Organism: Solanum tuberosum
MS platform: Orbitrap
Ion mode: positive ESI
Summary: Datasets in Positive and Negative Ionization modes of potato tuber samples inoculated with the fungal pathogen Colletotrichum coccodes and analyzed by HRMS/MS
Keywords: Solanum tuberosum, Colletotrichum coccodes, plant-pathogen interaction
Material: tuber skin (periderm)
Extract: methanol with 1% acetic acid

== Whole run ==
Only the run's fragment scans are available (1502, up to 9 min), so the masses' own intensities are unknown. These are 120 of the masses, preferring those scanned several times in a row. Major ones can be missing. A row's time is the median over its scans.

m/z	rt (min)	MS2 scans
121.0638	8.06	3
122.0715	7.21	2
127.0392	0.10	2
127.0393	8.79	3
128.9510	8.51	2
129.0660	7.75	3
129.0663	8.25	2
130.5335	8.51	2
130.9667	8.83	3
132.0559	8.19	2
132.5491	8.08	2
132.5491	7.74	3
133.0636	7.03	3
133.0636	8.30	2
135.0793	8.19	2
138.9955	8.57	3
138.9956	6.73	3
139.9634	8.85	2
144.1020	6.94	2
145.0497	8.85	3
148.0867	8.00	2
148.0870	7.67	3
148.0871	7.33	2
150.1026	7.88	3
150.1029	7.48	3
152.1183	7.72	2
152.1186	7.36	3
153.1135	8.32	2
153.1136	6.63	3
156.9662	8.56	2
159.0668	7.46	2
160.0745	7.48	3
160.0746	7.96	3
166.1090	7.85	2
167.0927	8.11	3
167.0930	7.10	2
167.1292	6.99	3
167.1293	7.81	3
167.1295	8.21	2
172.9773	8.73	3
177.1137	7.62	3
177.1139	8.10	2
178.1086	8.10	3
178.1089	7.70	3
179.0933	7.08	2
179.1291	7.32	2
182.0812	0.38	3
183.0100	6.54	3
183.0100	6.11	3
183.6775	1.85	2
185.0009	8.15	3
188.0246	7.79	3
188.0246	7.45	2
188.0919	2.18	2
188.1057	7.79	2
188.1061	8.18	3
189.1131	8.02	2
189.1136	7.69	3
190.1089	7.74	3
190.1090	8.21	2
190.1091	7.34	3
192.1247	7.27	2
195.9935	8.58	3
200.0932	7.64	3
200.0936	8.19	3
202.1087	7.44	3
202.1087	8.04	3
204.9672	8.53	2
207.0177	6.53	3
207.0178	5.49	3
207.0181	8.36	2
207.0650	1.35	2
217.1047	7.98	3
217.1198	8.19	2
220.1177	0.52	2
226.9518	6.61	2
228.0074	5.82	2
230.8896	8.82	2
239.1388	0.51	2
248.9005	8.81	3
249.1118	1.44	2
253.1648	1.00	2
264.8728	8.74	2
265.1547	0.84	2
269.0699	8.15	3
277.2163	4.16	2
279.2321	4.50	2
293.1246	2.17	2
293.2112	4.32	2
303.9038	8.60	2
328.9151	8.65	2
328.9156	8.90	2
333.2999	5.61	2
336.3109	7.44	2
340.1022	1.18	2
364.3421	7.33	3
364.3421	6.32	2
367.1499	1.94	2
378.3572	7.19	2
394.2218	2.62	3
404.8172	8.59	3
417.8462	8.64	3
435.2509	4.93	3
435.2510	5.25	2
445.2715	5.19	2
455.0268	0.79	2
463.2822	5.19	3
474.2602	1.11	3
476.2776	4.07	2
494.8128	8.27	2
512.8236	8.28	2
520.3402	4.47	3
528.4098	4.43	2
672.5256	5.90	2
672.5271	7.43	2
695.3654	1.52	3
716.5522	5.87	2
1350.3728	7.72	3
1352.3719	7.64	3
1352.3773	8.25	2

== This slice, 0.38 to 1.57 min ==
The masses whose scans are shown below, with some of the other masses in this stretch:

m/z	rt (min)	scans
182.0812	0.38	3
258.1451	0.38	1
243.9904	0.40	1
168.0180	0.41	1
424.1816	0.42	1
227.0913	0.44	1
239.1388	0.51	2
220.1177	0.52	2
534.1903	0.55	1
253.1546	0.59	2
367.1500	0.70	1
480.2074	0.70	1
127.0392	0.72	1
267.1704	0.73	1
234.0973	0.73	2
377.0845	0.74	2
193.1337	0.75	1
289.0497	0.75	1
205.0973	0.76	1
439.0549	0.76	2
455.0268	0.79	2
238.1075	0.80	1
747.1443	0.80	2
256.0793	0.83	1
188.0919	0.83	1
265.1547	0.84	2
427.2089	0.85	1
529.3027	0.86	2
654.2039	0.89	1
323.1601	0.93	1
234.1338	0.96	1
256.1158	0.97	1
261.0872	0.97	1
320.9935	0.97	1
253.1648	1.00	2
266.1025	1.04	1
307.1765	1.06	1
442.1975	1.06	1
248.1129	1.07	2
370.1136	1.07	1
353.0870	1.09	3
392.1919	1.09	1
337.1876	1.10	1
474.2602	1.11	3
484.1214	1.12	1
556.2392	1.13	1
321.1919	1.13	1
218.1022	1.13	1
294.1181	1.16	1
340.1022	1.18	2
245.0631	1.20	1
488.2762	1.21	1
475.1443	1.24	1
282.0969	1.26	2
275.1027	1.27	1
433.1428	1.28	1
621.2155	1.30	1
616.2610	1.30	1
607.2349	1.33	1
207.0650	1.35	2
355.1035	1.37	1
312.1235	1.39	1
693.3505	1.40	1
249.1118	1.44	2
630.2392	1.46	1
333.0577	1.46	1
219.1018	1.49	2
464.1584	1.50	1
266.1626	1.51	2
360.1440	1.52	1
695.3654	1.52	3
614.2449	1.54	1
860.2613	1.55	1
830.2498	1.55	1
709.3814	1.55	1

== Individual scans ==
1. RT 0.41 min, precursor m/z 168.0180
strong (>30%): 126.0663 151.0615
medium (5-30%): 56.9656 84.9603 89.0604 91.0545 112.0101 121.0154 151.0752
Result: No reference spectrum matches. No formula scored well. Low-mass fragments fit 89.0604 C4H9O2+.

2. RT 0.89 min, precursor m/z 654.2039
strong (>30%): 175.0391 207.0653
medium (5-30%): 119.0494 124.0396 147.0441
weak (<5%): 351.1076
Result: Tentative composition C29H36NO16+. Estimated probability 0.69.
Assigned peaks:
- 119.0494 C8H7O+
- 124.0396 C6H6NO2+
- 147.0441 C9H7O2+
- 175.0391 C10H7O3+
- 207.0653 C11H11O4+
- 351.1076 C17H19O8+

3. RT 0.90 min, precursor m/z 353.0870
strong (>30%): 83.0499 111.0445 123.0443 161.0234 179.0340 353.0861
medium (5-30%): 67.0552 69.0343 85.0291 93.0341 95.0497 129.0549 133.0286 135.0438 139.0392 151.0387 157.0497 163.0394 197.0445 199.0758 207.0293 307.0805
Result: Likely formula C16H16O9 ([M+H]+, ion C16H17O9+). Estimated probability 0.86.
Assigned peaks:
- 67.0552 C5H7+
- 69.0343 C4H5O+
- 83.0499 C5H7O+
- 85.0291 C4H5O2+
- 93.0341 C6H5O+
- 95.0497 C6H7O+
- 111.0445 C6H7O2+
- 123.0443 C7H7O2+
- 129.0549 C6H9O3+
- 133.0286 C8H5O2+
- 135.0438 C8H7O2+
- 139.0392 C7H7O3+
- 151.0387 C8H7O3+
- 157.0497 C7H9O4+
- 161.0234 C9H5O3+
- 163.0394 C9H7O3+
- 179.0340 C9H7O4+
- 197.0445 C9H9O5+
- 199.0758 C13H11O2+
- 207.0293 C10H7O5+
- 353.0861 C16H17O9+ (precursor)
Structure candidates for C16H16O9 [M+H]+, most likely first:
- Chlorogenoquinone (Not validated), O=C(C=CC1=CC(=O)C(=O)C=C1)OC1CC(O)(C(=O)O)CC(O)C1O (0.30)
- not listed (0.70)

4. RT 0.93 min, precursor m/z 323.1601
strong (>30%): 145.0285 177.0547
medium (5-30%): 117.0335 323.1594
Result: Likely formula C16H22N2O5 ([M+H]+, ion C16H23N2O5+). Estimated probability 1.00.
Assigned peaks:
- 117.0335 C8H5O+
- 145.0285 C9H5O2+
- 177.0547 C10H9O3+
- 323.1594 C16H23N2O5+ (precursor)
Structure candidates for C16H22N2O5 [M+H]+, most likely first:
- Feruloyl lysine, COc1cc(C=CC(=O)NCCCCC(N)C(=O)O)ccc1O (in silico) (0.12)
- COc1cc(C=CC(=O)NC(CCCCN)C(=O)O)ccc1O (in silico) (0.03)
- not listed (0.85)

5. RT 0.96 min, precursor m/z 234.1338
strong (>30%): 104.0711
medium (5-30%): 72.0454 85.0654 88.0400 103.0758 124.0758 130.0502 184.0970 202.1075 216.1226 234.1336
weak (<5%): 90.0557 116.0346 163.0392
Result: [M+H]+ of C10H19NO5; best candidate, uncertain: Methyl pantothenate, COC(=O)CCNC(=O)C(O)C(C)(C)CO. Estimated probability 0.64. Likely class: Carboxylic acids and derivatives.
Assigned peaks:
- 72.0454 C3H6NO+
- 85.0654 C5H9O+
- 88.0400 C3H6NO2+
- 90.0557 C3H8NO2+
- 103.0758 C5H11O2+
- 104.0711 C4H10NO2+
- 116.0346 C4H6NO3+
- 124.0758 C7H10NO+
- 130.0502 C5H8NO3+
- 184.0970 C9H14NO3+
- 202.1075 C9H16NO4+ (CH4O lost)
- 216.1226 C10H18NO4+ (H2O lost)
- 234.1336 C10H20NO5+ (precursor)
Structure candidates for C10H19NO5 [M+H]+, most likely first:
- Methyl pantothenate, COC(=O)CCNC(=O)C(O)C(C)(C)CO (0.64)
- not listed (0.36)

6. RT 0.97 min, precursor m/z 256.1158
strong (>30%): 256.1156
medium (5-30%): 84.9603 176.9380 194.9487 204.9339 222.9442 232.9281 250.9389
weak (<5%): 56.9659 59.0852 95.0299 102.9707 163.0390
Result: Elutes with scan 5, and together they fit one molecule, C10H19NO5, as [M+H]+ there and [M+Na]+ here. That would make the ion C10H19NNaO5+.

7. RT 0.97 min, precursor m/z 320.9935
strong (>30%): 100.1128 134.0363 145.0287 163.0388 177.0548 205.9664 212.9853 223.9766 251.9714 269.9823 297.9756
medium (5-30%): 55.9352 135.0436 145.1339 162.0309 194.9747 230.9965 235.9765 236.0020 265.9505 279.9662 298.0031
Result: Reads as inorganic or metal-containing ion. Estimated probability 0.80.

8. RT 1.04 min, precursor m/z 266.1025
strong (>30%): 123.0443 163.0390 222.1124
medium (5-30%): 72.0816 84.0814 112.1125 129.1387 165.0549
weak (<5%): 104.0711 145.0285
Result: Tentative composition C13H16NO5+. Estimated probability 0.77.
Assigned peaks:
- 72.0816 C4H10N+
- 84.0814 C5H10N+
- 104.0711 C4H10NO2+
- 123.0443 C7H7O2+
- 145.0285 C9H5O2+
- 163.0390 C9H7O3+
- 165.0549 C9H9O3+
- 222.1124 C12H16NO3+ (CO2 lost)

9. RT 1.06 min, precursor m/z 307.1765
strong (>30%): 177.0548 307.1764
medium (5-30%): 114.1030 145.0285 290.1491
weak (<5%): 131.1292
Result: Level 2: Feruloyl agmatine | C15H22N4O3 | [M+H]+ | COc1cc(C=CC(=O)NCCCCN=C(N)N)ccc1O.
Assigned peaks:
- 114.1030 C5H12N3+
- 131.1292 C5H15N4+
- 145.0285 C9H5O2+
- 177.0548 C10H9O3+ feruloyl acylium
- 307.1764 C15H23N4O3+ (precursor)

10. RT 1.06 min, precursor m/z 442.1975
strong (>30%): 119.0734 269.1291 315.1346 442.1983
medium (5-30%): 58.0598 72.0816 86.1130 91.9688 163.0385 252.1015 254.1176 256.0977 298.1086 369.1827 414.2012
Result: Likely formula C23H27N3O6 ([M+H]+, ion C23H28N3O6+). Estimated probability 0.97. Likely class: Carboxylic acids and derivatives.
Assigned peaks:
- 72.0816 C4H10N+
- 119.0734 C8H9N+•
- 163.0385 C9H7O3+
- 252.1015 C16H14NO2+
- 254.1176 C16H16NO2+
- 256.0977 C15H14NO3+
- 269.1291 C16H17N2O2+
- 298.1086 C17H16NO4+
- 315.1346 C17H19N2O4+
- 369.1827 C21H25N2O4+ (C2H3NO2 lost)
- 442.1983 C23H28N3O6+ (precursor)
Structure candidates for C23H27N3O6 [M+H]+, most likely first:
- CC(C)C1NC(=O)C(N)Cc2ccc(O)c(c2)Oc2ccc(cc2)CC(C(=O)O)NC1=O (in silico) (0.17)
- not listed (0.83)

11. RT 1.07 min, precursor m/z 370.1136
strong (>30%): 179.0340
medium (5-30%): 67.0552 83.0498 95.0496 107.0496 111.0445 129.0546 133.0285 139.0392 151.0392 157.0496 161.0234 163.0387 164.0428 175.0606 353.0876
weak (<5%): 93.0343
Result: Appears at about the same time as scan 3, and together they fit one molecule, C16H16O9, as [M+H]+ there and [M+NH4]+ here. So this ion is probably C16H20NO9+.
Assigned peaks:
- 67.0552 C5H7+
- 83.0498 C5H7O+
- 93.0343 C6H5O+
- 95.0496 C6H7O+
- 107.0496 C7H7O+
- 111.0445 C6H7O2+
- 129.0546 C6H9O3+
- 133.0285 C8H5O2+
- 139.0392 C7H7O3+
- 151.0392 C8H7O3+
- 157.0496 C7H9O4+
- 161.0234 C9H5O3+
- 163.0387 C9H7O3+
- 175.0606 C7H11O5+
- 179.0340 C9H7O4+
- 353.0876 C16H17O9+ (NH3 lost)
Structure candidates for C16H16O9 [M+NH4]+, most likely first:
- Chlorogenoquinone (Not validated), O=C(C=CC1=CC(=O)C(=O)C=C1)OC1CC(O)(C(=O)O)CC(O)C1O (0.18)
- not listed (0.82)

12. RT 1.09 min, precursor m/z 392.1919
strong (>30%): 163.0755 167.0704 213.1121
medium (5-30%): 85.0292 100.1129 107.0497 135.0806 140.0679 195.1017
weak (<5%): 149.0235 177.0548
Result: The ion is C17H30NO9+. Estimated probability 1.00. Likely class: Organooxygen compounds.
Assigned peaks:
- 85.0292 C4H5O2+
- 107.0497 C7H7O+
- 135.0806 C9H11O+
- 149.0235 C8H5O3+
- 163.0755 C10H11O2+
- 167.0704 C9H11O3+
- 177.0548 C10H9O3+
- 195.1017 C11H15O3+
- 213.1121 C11H17O4+

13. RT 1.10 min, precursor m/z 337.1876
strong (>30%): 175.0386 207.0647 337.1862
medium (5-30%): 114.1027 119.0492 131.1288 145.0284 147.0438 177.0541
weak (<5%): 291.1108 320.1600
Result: [M+H]+ of C16H24N4O4; best candidate, uncertain: Sinapoylagmatine, COc1cc(C=CC(=O)NCCCCN=C(N)N)cc(OC)c1O. Estimated probability 0.64.
Assigned peaks:
- 114.1027 C5H12N3+
- 119.0492 C8H7O+
- 131.1288 C5H15N4+
- 145.0284 C9H5O2+
- 147.0438 C9H7O2+
- 175.0386 C10H7O3+
- 177.0541 C10H9O3+
- 207.0647 C11H11O4+
- 320.1600 C16H22N3O4+ (NH3 lost)
- 337.1862 C16H25N4O4+ (precursor)
Structure candidates for C16H24N4O4 [M+H]+, most likely first:
- Sinapoylagmatine, COc1cc(C=CC(=O)NCCCCN=C(N)N)cc(OC)c1O (0.64)
- not listed (0.36)

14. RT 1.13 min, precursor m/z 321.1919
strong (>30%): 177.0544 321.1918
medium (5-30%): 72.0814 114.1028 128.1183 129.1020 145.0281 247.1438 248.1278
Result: Likely formula C16H24N4O3 ([M+H]+, ion C16H25N4O3+). Estimated probability 0.95.
Assigned peaks:
- 72.0814 C4H10N+
- 114.1028 C5H12N3+
- 128.1183 C6H14N3+
- 129.1020 C6H13N2O+
- 145.0281 C9H5O2+
- 177.0544 C10H9O3+
- 247.1438 C14H19N2O2+ (C2H6N2O lost)
- 248.1278 C14H18NO3+ (C2H7N3 lost)
- 321.1918 C16H25N4O3+ (precursor)
Structure candidates for C16H24N4O3 [M+H]+, most likely first:
- CN=C(N)NCCCCNC(=O)C=Cc1ccc(O)c(OC)c1 (in silico) (0.20)
- not listed (0.80)

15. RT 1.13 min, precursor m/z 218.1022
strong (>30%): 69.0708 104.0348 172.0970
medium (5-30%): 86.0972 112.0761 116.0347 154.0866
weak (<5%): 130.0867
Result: Likely formula C9H15NO5 ([M+H]+, ion C9H16NO5+). Estimated probability 1.00.
Assigned peaks:
- 69.0708 C5H9+
- 86.0972 C5H12N+
- 104.0348 C3H6NO3+
- 112.0761 C6H10NO+
- 116.0347 C4H6NO3+
- 130.0867 C6H12NO2+ (C3H4O3 lost)
- 154.0866 C8H12NO2+ (CH2O2 + H2O lost)
- 172.0970 C8H14NO3+ (CH2O2 lost)
Structure candidates for C9H15NO5 [M+H]+, most likely first:
- 2-[(2-carboxyacetyl)amino]-3-methylpentanoic acid, CCC(C)C(NC(=O)CC(=O)O)C(=O)O (in silico) (0.19)
- not listed (0.81)

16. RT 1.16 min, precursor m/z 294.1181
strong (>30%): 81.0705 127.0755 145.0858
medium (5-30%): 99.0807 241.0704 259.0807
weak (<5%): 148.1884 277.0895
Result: Likely formula C11H16O8 ([M+NH4]+, ion C11H20NO8+). Estimated probability 0.98.
Assigned peaks:
- 81.0705 C6H9+
- 99.0807 C6H11O+
- 127.0755 C7H11O2+
- 145.0858 C7H13O3+
- 241.0704 C11H13O6+ (2 H2O + NH3 lost)

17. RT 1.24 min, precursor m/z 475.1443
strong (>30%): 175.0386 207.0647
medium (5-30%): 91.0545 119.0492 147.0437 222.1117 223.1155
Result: The ion is C20H27O13+. Estimated probability 0.99.
Assigned peaks:
- 91.0545 C7H7+
- 119.0492 C8H7O+
- 147.0437 C9H7O2+
- 175.0386 C10H7O3+
- 207.0647 C11H11O4+

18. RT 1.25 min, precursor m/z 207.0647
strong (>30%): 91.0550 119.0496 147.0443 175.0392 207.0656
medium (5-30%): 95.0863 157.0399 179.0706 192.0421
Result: The ion is C11H11O4+. Estimated probability 1.00. Likely class: Cinnamic acids and derivatives.
Assigned peaks:
- 91.0550 C7H7+
- 119.0496 C8H7O+ (C3H4O3 lost)
- 147.0443 C9H7O2+ (C2H4O2 lost)
- 175.0392 C10H7O3+ (CH4O lost)
- 179.0706 C10H11O3+ (CO lost)
- 207.0656 C11H11O4+ (precursor)

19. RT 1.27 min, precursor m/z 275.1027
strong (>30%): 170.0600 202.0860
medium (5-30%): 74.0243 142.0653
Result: Likely formula C14H14N2O4 ([M+H]+, ion C14H15N2O4+). Estimated probability 0.97.
Assigned peaks:
- 74.0243 C2H4NO2+
- 142.0653 C10H8N+
- 170.0600 C11H8NO+
- 202.0860 C12H12NO2+ (C2H3NO2 lost)
Structure candidates for C14H14N2O4 [M+H]+, most likely first:
- COC(=O)C1NC(C(=O)O)Cc2c1[nH]c1ccccc21 (in silico) (0.19)
- not listed (0.81)

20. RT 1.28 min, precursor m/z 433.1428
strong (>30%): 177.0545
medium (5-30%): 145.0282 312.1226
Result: Likely formula C21H24N2O6S ([M+H]+, ion C21H25N2O6S+). Estimated probability 0.97.
Assigned peaks:
- 145.0282 C9H5O2+
- 177.0545 C10H9O3+
- 312.1226 C18H18NO4+
Structure candidates for C21H24N2O6S [M+H]+, most likely first:
- COc1cc(C=CC(=O)NCC(SCC(N)C(=O)O)c2ccc(O)cc2)ccc1O (in silico) (0.12)
- not listed (0.88)

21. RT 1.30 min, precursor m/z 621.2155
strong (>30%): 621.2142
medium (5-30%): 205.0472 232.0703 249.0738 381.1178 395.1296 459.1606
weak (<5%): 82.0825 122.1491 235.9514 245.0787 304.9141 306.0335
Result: Likely formula C28H38O14 ([M+Na]+, ion C28H38NaO14+). Estimated probability 0.96.
Assigned peaks:
- 205.0472 C9H10NaO4+
- 232.0703 C11H13NaO4+•
- 245.0787 C12H14NaO4+
- 249.0738 C11H14NaO5+
- 621.2142 C28H38NaO14+ (precursor)
Structure candidates for C28H38O14 [M+Na]+, most likely first:
- COc1cc(C=CCO)cc(OC)c1OC(CO)C(O)c1cc(OC)c(OC2OC(CO)C(O)C(O)C2O)c(OC)c1 (0.44)
- COc1cc(C(O)C(COC2OC(CO)C(O)C(O)C2O)Oc2c(OC)cc(CC=CO)cc2OC)cc(OC)c1O (0.04)
- COc1cc(OC(CO)C(O)c2cc(OC)c(OC3OC(CO)C(O)C(O)C3O)c(OC)c2)c(OC)cc1C=CCO (0.04)
- not listed (0.48)

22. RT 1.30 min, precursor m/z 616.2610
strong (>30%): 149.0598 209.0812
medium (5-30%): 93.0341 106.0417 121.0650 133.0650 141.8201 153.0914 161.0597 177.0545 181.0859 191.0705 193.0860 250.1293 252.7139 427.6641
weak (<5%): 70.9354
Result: Comes out with scan 21, and together they fit one molecule, C28H38O14, as [M+Na]+ there and [M+NH4]+ here. Tentatively COc1cc(C=CCO)cc(OC)c1OC(CO)C(O)c1cc(OC)c(OC2OC(CO)C(O)C(O)C2O)c(OC)c1 or a related isomer (C28H38O14, [M+NH4]+). Estimated probability 0.52. Likely class: Lignan glycosides.
Assigned peaks:
- 93.0341 C6H5O+
- 106.0417 C7H6O+•
- 121.0650 C8H9O+
- 133.0650 C9H9O+
- 149.0598 C9H9O2+
- 153.0914 C9H13O2+
- 161.0597 C10H9O2+
- 177.0545 C10H9O3+
- 181.0859 C10H13O3+
- 191.0705 C11H11O3+
- 193.0860 C11H13O3+
- 209.0812 C11H13O4+
- 250.1293 C10H20NO6+
Structure candidates for C28H38O14 [M+NH4]+, most likely first:
- COc1cc(C=CCO)cc(OC)c1OC(CO)C(O)c1cc(OC)c(OC2OC(CO)C(O)C(O)C2O)c(OC)c1 (0.11)
- COc1cc(C(O)C(COC2OC(CO)C(O)C(O)C2O)Oc2c(OC)cc(C=CCO)cc2OC)cc(OC)c1O (0.09)
- COc1cc(C(O)C(CO)Oc2c(OC)cc(C=CCOC3OC(CO)C(O)C(O)C3O)cc2OC)cc(OC)c1O (0.04)
- COc1cc(C(O)C(COC2C(O)OC(CO)C(O)C2O)Oc2c(OC)cc(C=CCO)cc2OC)cc(OC)c1O (0.03)
- not listed (0.73)

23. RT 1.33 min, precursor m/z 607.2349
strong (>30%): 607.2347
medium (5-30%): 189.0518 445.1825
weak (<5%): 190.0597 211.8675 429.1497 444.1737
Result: Likely formula C28H40O13 ([M+Na]+, ion C28H40NaO13+).

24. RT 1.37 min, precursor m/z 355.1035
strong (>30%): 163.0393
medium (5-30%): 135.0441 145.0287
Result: The ion is C16H19O9+. Estimated probability 0.98. Likely class: Cinnamic acids and derivatives. May be an in-source fragment.
Assigned peaks:
- 135.0441 C8H7O2+
- 145.0287 C9H5O2+
- 163.0393 C9H7O3+

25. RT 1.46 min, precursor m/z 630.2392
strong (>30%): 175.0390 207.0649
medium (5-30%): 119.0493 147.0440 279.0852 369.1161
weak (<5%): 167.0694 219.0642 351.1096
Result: Likely formula C28H36O15 ([M+NH4]+, ion C28H40NO15+). Estimated probability 0.97.
Assigned peaks:
- 119.0493 C8H7O+
- 147.0440 C9H7O2+
- 175.0390 C10H7O3+
- 207.0649 C11H11O4+
Structure candidates for C28H36O15 [M+NH4]+, most likely first:
- COc1cc(C=CC(=O)OCC2OC(OC3OC=CC4(O)C(O)CC(C)(OC(C)=O)C34)C(O)C(O)C2O)cc(OC)c1O (0.10)
- not listed (0.90)

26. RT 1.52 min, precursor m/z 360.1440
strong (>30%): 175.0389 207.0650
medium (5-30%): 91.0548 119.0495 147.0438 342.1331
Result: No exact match. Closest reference: N-trans-Feruloyloctopamine, COc1cc(C=CC(=O)NCC(O)c2ccc(O)cc2)ccc1O ([M+H]+ 330.1336), shifted by +30.0106 (+CH2O). Formula C19H21NO6, [M+H]+. Treat the relationship as a lead only.
Assigned peaks:
- 91.0548 C7H7+
- 119.0495 C8H7O+
- 147.0438 C9H7O2+
- 175.0389 C10H7O3+
- 207.0650 C11H11O4+
- 342.1331 C19H20NO5+ (H2O lost)

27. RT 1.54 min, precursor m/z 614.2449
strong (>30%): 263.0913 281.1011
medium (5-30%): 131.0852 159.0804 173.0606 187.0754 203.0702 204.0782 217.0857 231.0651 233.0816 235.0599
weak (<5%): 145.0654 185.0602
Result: Likely formula C28H36O14 ([M+NH4]+, ion C28H40NO14+). Estimated probability 0.98.
Assigned peaks:
- 131.0852 C10H11+
- 145.0654 C10H9O+
- 159.0804 C11H11O+
- 173.0606 C11H9O2+
- 185.0602 C12H9O2+
- 187.0754 C12H11O2+
- 203.0702 C12H11O3+
- 204.0782 C12H12O3+•
- 217.0857 C13H13O3+
- 231.0651 C13H11O4+
- 233.0816 C13H13O4+
- 235.0599 C12H11O5+
- 263.0913 C14H15O5+

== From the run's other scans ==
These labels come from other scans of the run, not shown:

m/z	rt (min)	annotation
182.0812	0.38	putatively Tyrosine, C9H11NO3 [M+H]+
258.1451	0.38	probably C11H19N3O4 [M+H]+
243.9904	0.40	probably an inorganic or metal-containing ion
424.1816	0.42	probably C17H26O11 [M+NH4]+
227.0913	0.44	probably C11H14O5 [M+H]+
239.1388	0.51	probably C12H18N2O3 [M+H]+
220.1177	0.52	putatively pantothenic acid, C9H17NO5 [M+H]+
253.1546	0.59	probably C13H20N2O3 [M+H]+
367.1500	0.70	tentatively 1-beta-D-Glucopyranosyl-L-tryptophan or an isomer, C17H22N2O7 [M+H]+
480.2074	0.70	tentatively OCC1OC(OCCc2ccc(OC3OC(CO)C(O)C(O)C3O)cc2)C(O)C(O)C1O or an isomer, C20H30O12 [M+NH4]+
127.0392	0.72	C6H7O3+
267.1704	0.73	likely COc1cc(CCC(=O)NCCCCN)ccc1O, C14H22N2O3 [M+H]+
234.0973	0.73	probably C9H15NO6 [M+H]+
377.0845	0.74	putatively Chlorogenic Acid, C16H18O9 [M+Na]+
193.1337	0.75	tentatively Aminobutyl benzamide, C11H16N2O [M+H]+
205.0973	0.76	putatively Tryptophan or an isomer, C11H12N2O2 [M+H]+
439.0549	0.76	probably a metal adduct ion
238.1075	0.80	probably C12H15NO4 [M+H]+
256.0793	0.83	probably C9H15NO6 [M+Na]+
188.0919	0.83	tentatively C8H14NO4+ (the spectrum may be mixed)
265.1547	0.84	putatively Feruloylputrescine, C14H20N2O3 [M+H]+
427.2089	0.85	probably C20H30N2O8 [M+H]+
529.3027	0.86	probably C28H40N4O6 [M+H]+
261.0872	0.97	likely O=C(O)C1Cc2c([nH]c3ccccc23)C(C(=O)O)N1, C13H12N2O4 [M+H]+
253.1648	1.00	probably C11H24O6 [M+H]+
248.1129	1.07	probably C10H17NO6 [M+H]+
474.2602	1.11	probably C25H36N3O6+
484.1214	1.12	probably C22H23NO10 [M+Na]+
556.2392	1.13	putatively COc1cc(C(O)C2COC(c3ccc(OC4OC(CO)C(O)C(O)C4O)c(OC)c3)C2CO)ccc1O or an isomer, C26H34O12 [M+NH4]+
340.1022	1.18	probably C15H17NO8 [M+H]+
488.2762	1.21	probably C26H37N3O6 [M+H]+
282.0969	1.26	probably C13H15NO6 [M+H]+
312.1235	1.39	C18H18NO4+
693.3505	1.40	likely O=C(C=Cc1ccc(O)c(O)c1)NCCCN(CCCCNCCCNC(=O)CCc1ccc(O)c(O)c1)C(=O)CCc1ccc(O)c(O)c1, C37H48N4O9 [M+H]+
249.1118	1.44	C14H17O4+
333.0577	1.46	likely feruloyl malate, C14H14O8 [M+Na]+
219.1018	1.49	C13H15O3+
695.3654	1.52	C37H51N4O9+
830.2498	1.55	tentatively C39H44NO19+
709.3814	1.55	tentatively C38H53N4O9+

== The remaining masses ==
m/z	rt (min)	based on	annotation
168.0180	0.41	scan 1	unknown
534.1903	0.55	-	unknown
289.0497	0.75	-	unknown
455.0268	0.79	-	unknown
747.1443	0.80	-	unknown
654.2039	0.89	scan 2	tentatively C29H36NO16+
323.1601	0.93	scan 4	probably C16H22N2O5 [M+H]+
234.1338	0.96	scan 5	tentatively Methyl pantothenate, C10H19NO5 [M+H]+
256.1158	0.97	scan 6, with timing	probably [M+Na]+ of the molecule that gives 234.1338 (tentatively Methyl pantothenate)
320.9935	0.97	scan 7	probably an inorganic or metal-containing ion
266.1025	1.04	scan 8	tentatively C13H16NO5+
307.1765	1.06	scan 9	putatively Feruloyl agmatine, C15H22N4O3 [M+H]+
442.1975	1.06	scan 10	probably C23H27N3O6 [M+H]+
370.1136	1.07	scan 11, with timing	probably [M+NH4]+ of the molecule that gives 353.0870 (C16H16O9)
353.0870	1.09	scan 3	probably C16H16O9 [M+H]+
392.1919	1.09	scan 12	C17H30NO9+
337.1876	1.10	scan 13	tentatively Sinapoylagmatine, C16H24N4O4 [M+H]+
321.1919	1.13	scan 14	probably C16H24N4O3 [M+H]+
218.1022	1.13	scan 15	probably C9H15NO5 [M+H]+
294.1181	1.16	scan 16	probably C11H16O8 [M+NH4]+
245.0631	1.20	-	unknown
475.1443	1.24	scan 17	C20H27O13+
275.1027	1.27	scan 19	probably C14H14N2O4 [M+H]+
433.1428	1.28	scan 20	probably C21H24N2O6S [M+H]+
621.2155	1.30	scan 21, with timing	probably [M+Na]+ of the molecule that gives 616.2610 (C28H38O14)
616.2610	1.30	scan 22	tentatively COc1cc(C=CCO)cc(OC)c1OC(CO)C(O)c1cc(OC)c(OC2OC(CO)C(O)C(O)C2O)c(OC)c1 or an isomer, C28H38O14 [M+NH4]+
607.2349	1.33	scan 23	probably C28H40O13 [M+Na]+
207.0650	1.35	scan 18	C11H11O4+
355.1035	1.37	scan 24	C16H19O9+
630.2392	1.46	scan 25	probably C28H36O15 [M+NH4]+
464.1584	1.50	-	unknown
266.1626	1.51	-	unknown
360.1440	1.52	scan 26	probably C19H21NO6 [M+H]+
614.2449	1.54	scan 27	probably C28H36O14 [M+NH4]+
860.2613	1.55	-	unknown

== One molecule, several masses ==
- At 0.96 min, 2 masses probably come from one molecule, tentatively Methyl pantothenate (C10H19NO5): 234.1338 [M+H]+ and 256.1158 [M+Na]+.
- At 1.09 min, 2 masses probably come from one molecule, C16H16O9: 353.0870 [M+H]+ and 370.1136 [M+NH4]+.
- At 1.30 min, 2 masses probably come from one molecule, tentatively COc1cc(C=CCO)cc(OC)c1OC(CO)C(O)c1cc(OC)c(OC2OC(CO)C(O)C(O)C2O)c(OC)c1 or an isomer (C28H38O14): 616.2610 [M+NH4]+ and 621.2155 [M+Na]+.